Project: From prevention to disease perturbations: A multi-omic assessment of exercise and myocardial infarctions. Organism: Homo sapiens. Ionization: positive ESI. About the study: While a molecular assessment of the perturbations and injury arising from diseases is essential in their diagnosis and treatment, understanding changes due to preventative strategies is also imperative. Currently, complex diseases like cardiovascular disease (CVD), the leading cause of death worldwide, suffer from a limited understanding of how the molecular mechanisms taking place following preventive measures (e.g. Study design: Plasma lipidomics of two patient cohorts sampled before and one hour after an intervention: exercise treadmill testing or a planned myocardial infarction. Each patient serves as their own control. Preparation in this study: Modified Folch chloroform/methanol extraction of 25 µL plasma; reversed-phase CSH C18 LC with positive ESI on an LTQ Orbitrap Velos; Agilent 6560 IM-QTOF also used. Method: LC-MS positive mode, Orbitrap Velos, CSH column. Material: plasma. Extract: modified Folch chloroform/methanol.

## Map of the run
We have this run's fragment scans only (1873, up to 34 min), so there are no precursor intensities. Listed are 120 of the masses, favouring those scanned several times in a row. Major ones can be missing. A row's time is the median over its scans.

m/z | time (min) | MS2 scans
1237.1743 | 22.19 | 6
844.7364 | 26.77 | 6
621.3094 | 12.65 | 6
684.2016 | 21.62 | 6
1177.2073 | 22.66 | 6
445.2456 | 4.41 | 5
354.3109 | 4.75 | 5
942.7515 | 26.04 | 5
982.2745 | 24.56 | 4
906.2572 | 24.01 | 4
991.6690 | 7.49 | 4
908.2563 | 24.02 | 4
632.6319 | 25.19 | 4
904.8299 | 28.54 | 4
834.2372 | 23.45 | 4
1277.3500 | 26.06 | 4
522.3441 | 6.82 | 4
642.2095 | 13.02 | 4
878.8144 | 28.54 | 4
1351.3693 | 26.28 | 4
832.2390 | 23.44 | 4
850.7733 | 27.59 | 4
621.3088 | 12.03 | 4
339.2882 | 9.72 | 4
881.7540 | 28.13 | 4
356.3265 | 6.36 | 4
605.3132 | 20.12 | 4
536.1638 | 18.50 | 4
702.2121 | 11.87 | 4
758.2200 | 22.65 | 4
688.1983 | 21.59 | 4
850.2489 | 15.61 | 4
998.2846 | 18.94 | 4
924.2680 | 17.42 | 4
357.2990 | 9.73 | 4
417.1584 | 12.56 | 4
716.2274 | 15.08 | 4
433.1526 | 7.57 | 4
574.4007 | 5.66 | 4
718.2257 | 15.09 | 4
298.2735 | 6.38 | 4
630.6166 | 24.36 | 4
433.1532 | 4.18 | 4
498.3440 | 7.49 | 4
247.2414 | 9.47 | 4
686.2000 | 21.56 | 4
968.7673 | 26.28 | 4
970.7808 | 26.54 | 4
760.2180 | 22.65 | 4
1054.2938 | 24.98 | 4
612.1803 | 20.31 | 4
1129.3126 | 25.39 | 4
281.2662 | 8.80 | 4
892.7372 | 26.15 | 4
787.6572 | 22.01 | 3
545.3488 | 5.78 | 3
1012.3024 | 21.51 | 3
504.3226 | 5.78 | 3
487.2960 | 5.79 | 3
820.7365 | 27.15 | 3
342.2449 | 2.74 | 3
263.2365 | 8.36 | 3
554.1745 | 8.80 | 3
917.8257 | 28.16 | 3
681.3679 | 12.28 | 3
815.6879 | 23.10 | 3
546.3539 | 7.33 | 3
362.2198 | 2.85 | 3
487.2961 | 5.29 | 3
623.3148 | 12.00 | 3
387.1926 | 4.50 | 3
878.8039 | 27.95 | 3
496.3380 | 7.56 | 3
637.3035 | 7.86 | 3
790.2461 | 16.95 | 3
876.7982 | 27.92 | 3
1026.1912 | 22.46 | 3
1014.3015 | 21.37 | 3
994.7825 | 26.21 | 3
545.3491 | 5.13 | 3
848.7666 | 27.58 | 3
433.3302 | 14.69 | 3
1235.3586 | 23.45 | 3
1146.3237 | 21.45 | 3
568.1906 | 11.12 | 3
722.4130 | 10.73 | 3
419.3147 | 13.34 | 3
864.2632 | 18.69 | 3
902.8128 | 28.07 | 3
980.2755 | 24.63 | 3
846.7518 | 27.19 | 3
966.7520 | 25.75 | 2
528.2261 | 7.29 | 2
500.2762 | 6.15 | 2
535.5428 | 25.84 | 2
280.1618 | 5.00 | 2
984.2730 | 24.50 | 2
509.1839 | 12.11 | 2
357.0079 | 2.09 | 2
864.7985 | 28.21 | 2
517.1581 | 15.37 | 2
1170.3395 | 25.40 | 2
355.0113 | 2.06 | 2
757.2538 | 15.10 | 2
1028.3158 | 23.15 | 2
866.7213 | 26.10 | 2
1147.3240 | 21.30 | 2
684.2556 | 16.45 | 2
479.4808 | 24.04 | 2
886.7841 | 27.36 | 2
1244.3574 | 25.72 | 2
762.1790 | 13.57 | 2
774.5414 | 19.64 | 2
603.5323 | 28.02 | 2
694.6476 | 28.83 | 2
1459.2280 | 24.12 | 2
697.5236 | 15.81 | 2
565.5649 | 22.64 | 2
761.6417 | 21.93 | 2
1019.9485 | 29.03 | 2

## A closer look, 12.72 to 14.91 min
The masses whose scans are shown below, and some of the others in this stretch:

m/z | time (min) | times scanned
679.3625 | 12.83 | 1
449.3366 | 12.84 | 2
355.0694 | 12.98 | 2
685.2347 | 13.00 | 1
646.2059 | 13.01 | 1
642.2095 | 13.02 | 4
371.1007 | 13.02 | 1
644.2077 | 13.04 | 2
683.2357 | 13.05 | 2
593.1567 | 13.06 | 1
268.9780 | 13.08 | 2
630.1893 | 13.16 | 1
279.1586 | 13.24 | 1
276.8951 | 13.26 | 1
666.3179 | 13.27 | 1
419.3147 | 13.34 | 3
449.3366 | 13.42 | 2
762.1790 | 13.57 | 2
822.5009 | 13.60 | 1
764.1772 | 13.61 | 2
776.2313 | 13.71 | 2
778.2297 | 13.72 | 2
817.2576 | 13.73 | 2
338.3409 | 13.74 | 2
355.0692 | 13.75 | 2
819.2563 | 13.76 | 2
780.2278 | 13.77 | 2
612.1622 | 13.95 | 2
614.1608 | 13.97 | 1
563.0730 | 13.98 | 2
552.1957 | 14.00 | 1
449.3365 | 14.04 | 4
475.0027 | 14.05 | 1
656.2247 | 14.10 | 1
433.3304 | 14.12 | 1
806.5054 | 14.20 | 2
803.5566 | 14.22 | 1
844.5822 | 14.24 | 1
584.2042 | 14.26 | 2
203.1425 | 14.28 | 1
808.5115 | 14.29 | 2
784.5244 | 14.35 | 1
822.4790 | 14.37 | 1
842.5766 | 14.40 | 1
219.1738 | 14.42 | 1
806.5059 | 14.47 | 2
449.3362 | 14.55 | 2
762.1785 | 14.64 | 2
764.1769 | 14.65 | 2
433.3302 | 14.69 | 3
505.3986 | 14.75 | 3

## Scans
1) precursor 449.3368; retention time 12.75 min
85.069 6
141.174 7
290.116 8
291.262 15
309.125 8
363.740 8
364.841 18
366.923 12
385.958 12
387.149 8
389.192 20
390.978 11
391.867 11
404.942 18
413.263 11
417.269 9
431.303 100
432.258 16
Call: Tentative composition C26H45N2O4+. A better scan would help confirm this.

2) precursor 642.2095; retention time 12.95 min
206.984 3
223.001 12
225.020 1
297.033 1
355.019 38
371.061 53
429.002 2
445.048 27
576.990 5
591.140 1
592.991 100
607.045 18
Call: Reads as siloxane background ion. A better scan would help confirm this.

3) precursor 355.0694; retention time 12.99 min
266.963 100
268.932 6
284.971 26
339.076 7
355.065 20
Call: Reads as inorganic or metal-containing ion.

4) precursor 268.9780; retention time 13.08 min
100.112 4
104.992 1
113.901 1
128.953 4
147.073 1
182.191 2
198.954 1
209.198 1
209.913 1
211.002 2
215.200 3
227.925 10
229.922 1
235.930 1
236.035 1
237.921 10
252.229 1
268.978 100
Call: Reads as inorganic or metal-containing ion.

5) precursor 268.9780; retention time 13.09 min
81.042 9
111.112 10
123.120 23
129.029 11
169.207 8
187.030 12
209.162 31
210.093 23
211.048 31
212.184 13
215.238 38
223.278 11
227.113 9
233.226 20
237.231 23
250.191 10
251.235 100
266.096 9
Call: Reads as inorganic or metal-containing ion. A better scan would help confirm this.

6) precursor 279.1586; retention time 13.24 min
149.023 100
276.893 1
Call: Ion C16H23O4+, likely [M+H]+ of C16H22O4; structure open.
Assigned peaks:
- 149.023: C8H5O3+
Possible structures for C16H22O4 [M+H]+ (probability):
- Dibutyl phthalate, CCCCOC(=O)c1ccccc1C(=O)OCCCC: 27%
- Diisobutyl phthalate, CC(C)COC(=O)c1ccccc1C(=O)OCC(C)C: 7%
- Octyl hydrogen phthalate, CCCCCCCCOC(=O)c1ccccc1C(=O)O: 5%
- other: 61%

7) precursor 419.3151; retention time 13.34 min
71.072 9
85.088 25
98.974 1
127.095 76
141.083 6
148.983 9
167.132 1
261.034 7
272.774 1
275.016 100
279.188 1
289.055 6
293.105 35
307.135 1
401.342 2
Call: Tentative composition C26H43O4+. A better scan would help confirm this. Some main peaks are unassigned, so the spectrum may be mixed.

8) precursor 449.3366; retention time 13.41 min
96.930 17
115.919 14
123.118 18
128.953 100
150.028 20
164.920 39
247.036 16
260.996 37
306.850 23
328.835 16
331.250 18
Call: Tentative composition C26H45N2O4+. A better scan would help confirm this.

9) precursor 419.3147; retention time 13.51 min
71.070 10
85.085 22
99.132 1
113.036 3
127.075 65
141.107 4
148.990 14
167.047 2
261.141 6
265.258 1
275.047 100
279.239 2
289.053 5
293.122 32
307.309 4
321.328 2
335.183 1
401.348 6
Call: The ion is C26H43O4+. A better scan would help confirm this. Some main peaks are unassigned, so the spectrum may be mixed.

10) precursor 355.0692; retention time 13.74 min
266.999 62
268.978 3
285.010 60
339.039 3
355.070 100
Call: Reads as siloxane background ion.

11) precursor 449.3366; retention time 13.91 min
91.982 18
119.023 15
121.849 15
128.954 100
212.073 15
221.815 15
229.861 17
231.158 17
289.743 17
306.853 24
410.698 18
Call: Tentative composition C26H45N2O4+. A better scan would help confirm this.

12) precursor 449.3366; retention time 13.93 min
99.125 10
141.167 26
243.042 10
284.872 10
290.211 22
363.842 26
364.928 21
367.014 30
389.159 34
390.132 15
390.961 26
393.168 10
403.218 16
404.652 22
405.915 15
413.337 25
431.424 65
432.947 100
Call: Tentative composition C26H45N2O4+. A better scan would help confirm this. Some main peaks are unassigned, so the spectrum may be mixed.

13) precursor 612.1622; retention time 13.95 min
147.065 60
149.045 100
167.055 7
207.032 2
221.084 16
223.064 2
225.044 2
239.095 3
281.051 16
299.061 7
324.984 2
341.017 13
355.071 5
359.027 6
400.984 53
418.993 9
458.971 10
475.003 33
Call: Reads as siloxane background ion.

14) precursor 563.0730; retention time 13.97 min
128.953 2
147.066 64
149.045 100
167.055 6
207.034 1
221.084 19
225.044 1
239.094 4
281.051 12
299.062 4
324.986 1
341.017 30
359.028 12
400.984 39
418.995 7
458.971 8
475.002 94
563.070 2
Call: Reads as siloxane background ion.

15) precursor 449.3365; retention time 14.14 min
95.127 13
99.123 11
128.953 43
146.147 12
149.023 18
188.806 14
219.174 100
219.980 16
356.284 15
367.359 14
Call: Tentative composition C26H45N2O4+.

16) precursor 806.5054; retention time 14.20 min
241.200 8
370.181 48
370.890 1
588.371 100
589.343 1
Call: Ion C48H69N3NaO6+, likely [M+Na]+ of C48H69N3O6; structure open. Likely class: Benzene and substituted derivatives. A better scan would help confirm this.
Assigned peaks:
- 370.181: C25H24NO2+
- 588.371: C38H49N2NaO2+•

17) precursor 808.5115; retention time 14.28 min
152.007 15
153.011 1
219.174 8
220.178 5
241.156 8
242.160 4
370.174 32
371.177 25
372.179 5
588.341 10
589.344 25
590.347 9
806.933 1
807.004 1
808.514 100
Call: Tentative composition C48H69N3NaO6+. The selected precursor is its M+2 isotope peak.

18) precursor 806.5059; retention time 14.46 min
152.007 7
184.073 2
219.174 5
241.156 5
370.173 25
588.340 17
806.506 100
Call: Tentatively CC(C)Cc1cc(Cn2c(=O)n(Cc3cc(CC(C)C)c(O)c(C(C)(C)C)c3)c(=O)n(Cc3cc(CC(C)C)c(O)c(C(C)(C)C)c3)c2=O)cc(C(C)(C)C)c1O or a related isomer (C48H69N3O6, [M+Na]+).
Assigned peaks:
- 152.007: C3H3N3NaO3+
- 219.174: C15H23O+
- 241.156: C15H22NaO+
- 370.173: C18H25N3NaO4+
- 588.340: C33H47N3NaO5+
- 806.506: precursor

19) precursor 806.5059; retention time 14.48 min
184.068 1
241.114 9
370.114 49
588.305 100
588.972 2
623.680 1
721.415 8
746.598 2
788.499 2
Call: Ion C48H69N3NaO6+, likely [M+Na]+ of C48H69N3O6; structure open. Likely class: Benzene and substituted derivatives. A better scan would help confirm this.
Assigned peaks:
- 370.114: C17H19N2NaO6+•
- 721.415: C43H58N2NaO6+ loss of C5H11N

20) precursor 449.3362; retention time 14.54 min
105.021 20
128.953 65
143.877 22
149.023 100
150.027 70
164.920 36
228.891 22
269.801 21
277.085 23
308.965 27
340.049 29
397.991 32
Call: Tentative composition C26H45N2O4+. A better scan would help confirm this.

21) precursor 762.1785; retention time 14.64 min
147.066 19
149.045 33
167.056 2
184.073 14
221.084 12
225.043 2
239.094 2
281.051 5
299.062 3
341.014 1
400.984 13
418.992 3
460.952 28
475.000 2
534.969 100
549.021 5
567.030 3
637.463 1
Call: Reads as siloxane background ion. A better scan would help confirm this.

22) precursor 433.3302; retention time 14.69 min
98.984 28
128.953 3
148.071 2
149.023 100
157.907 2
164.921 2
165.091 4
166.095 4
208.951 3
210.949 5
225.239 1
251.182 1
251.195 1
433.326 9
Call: Tentative composition C27H45O4+.
Assigned peaks:
- 149.023: C8H5O3+
Possible structures for C27H44O4 [M+H]+ (probability):
- 2-O-decyl 1-O-nonyl benzene-1,2-dicarboxylate, CCCCCCCCCCOC(=O)c1ccccc1C(=O)OCCCCCCCCC: 16%
- other: 84%

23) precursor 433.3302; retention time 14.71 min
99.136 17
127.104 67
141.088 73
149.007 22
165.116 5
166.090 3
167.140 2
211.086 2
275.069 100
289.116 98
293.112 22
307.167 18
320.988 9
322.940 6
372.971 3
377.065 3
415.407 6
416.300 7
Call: Tentative composition C27H45O4+. A better scan would help confirm this. Some main peaks are unassigned, so the spectrum may be mixed.

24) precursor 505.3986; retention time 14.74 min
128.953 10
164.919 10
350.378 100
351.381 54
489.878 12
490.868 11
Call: Tentative composition C30H53N2O4+. A better scan would help confirm this.
Assigned peaks:
- 350.378: C24H48N+
Possible structures for C30H52N2O4 [M+H]+ (probability):
- N-epsilon-Lithocholyllysine, CC(CCC(=O)NCCCCC(N)C(=O)O)C1CCC2C3CCC4CC(O)CCC4(C)C3CCC12C: 10%
- other: 90%

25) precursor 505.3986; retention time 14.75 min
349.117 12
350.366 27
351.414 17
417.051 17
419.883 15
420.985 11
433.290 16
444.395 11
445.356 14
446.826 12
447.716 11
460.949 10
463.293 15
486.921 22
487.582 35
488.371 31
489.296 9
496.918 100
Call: Tentative composition C30H53N2O4+. A better scan would help confirm this.

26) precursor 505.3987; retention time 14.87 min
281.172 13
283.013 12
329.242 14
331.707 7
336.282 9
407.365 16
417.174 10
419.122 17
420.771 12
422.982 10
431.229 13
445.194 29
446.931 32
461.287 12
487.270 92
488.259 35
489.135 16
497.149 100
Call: Tentative composition C30H53N2O4+. A better scan would help confirm this.

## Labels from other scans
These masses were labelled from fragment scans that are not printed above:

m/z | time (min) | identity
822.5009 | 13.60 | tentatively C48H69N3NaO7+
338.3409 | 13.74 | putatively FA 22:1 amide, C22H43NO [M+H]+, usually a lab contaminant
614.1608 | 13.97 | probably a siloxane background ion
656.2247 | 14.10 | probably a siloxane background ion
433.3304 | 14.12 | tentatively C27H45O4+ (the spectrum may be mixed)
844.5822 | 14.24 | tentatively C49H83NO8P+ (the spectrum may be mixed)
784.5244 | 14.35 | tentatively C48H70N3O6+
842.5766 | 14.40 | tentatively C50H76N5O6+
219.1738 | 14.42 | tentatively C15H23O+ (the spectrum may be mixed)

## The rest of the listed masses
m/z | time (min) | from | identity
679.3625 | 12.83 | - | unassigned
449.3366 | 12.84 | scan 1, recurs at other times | tentatively C26H45N2O4+ (perhaps background, or a peak's tail)
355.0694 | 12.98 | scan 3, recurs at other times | probably an inorganic or metal-containing ion (perhaps background, or a peak's tail)
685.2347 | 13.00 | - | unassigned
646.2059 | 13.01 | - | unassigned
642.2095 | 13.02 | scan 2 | probably a siloxane background ion
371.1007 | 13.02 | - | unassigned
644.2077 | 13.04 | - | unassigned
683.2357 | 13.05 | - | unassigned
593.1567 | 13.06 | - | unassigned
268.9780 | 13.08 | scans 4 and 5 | probably an inorganic or metal-containing ion
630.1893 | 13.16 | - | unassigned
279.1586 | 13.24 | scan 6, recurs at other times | probably C16H22O4 [M+H]+ (perhaps background, or a peak's tail)
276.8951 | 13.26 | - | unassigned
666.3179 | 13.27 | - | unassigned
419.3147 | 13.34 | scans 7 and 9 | tentatively C26H43O4+ (the spectrum may be mixed)
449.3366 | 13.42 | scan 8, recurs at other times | tentatively C26H45N2O4+ (perhaps background, or a peak's tail)
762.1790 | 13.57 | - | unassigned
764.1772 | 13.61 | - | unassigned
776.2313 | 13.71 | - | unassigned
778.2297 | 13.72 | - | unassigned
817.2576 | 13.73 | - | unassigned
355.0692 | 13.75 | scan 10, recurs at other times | probably a siloxane background ion (perhaps background, or a peak's tail)
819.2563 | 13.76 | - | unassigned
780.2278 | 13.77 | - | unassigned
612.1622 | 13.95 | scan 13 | probably a siloxane background ion
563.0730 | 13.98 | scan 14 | probably a siloxane background ion
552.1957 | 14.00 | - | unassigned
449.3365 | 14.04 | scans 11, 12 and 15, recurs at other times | tentatively C26H45N2O4+ (perhaps background, or a peak's tail)
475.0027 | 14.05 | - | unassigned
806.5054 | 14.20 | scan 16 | probably C48H69N3O6 [M+Na]+
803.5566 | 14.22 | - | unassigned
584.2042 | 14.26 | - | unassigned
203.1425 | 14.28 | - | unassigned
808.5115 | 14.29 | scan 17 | perhaps an isotope peak of C48H69N3NaO6+
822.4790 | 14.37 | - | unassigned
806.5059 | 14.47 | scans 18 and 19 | tentatively CC(C)Cc1cc(Cn2c(=O)n(Cc3cc(CC(C)C)c(O)c(C(C)(C)C)c3)c(=O)n(Cc3cc(CC(C)C)c(O)c(C(C)(C)C)c3)c2=O)cc(C(C)(C)C)c1O or an isomer, C48H69N3O6 [M+Na]+, usually a lab contaminant
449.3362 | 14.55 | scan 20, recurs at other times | tentatively C26H45N2O4+ (perhaps background, or a peak's tail)
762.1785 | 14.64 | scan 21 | probably a siloxane background ion
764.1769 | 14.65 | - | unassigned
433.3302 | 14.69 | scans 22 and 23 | tentatively C27H45O4+
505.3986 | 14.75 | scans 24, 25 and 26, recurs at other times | tentatively C30H53N2O4+ (perhaps background, or a peak's tail)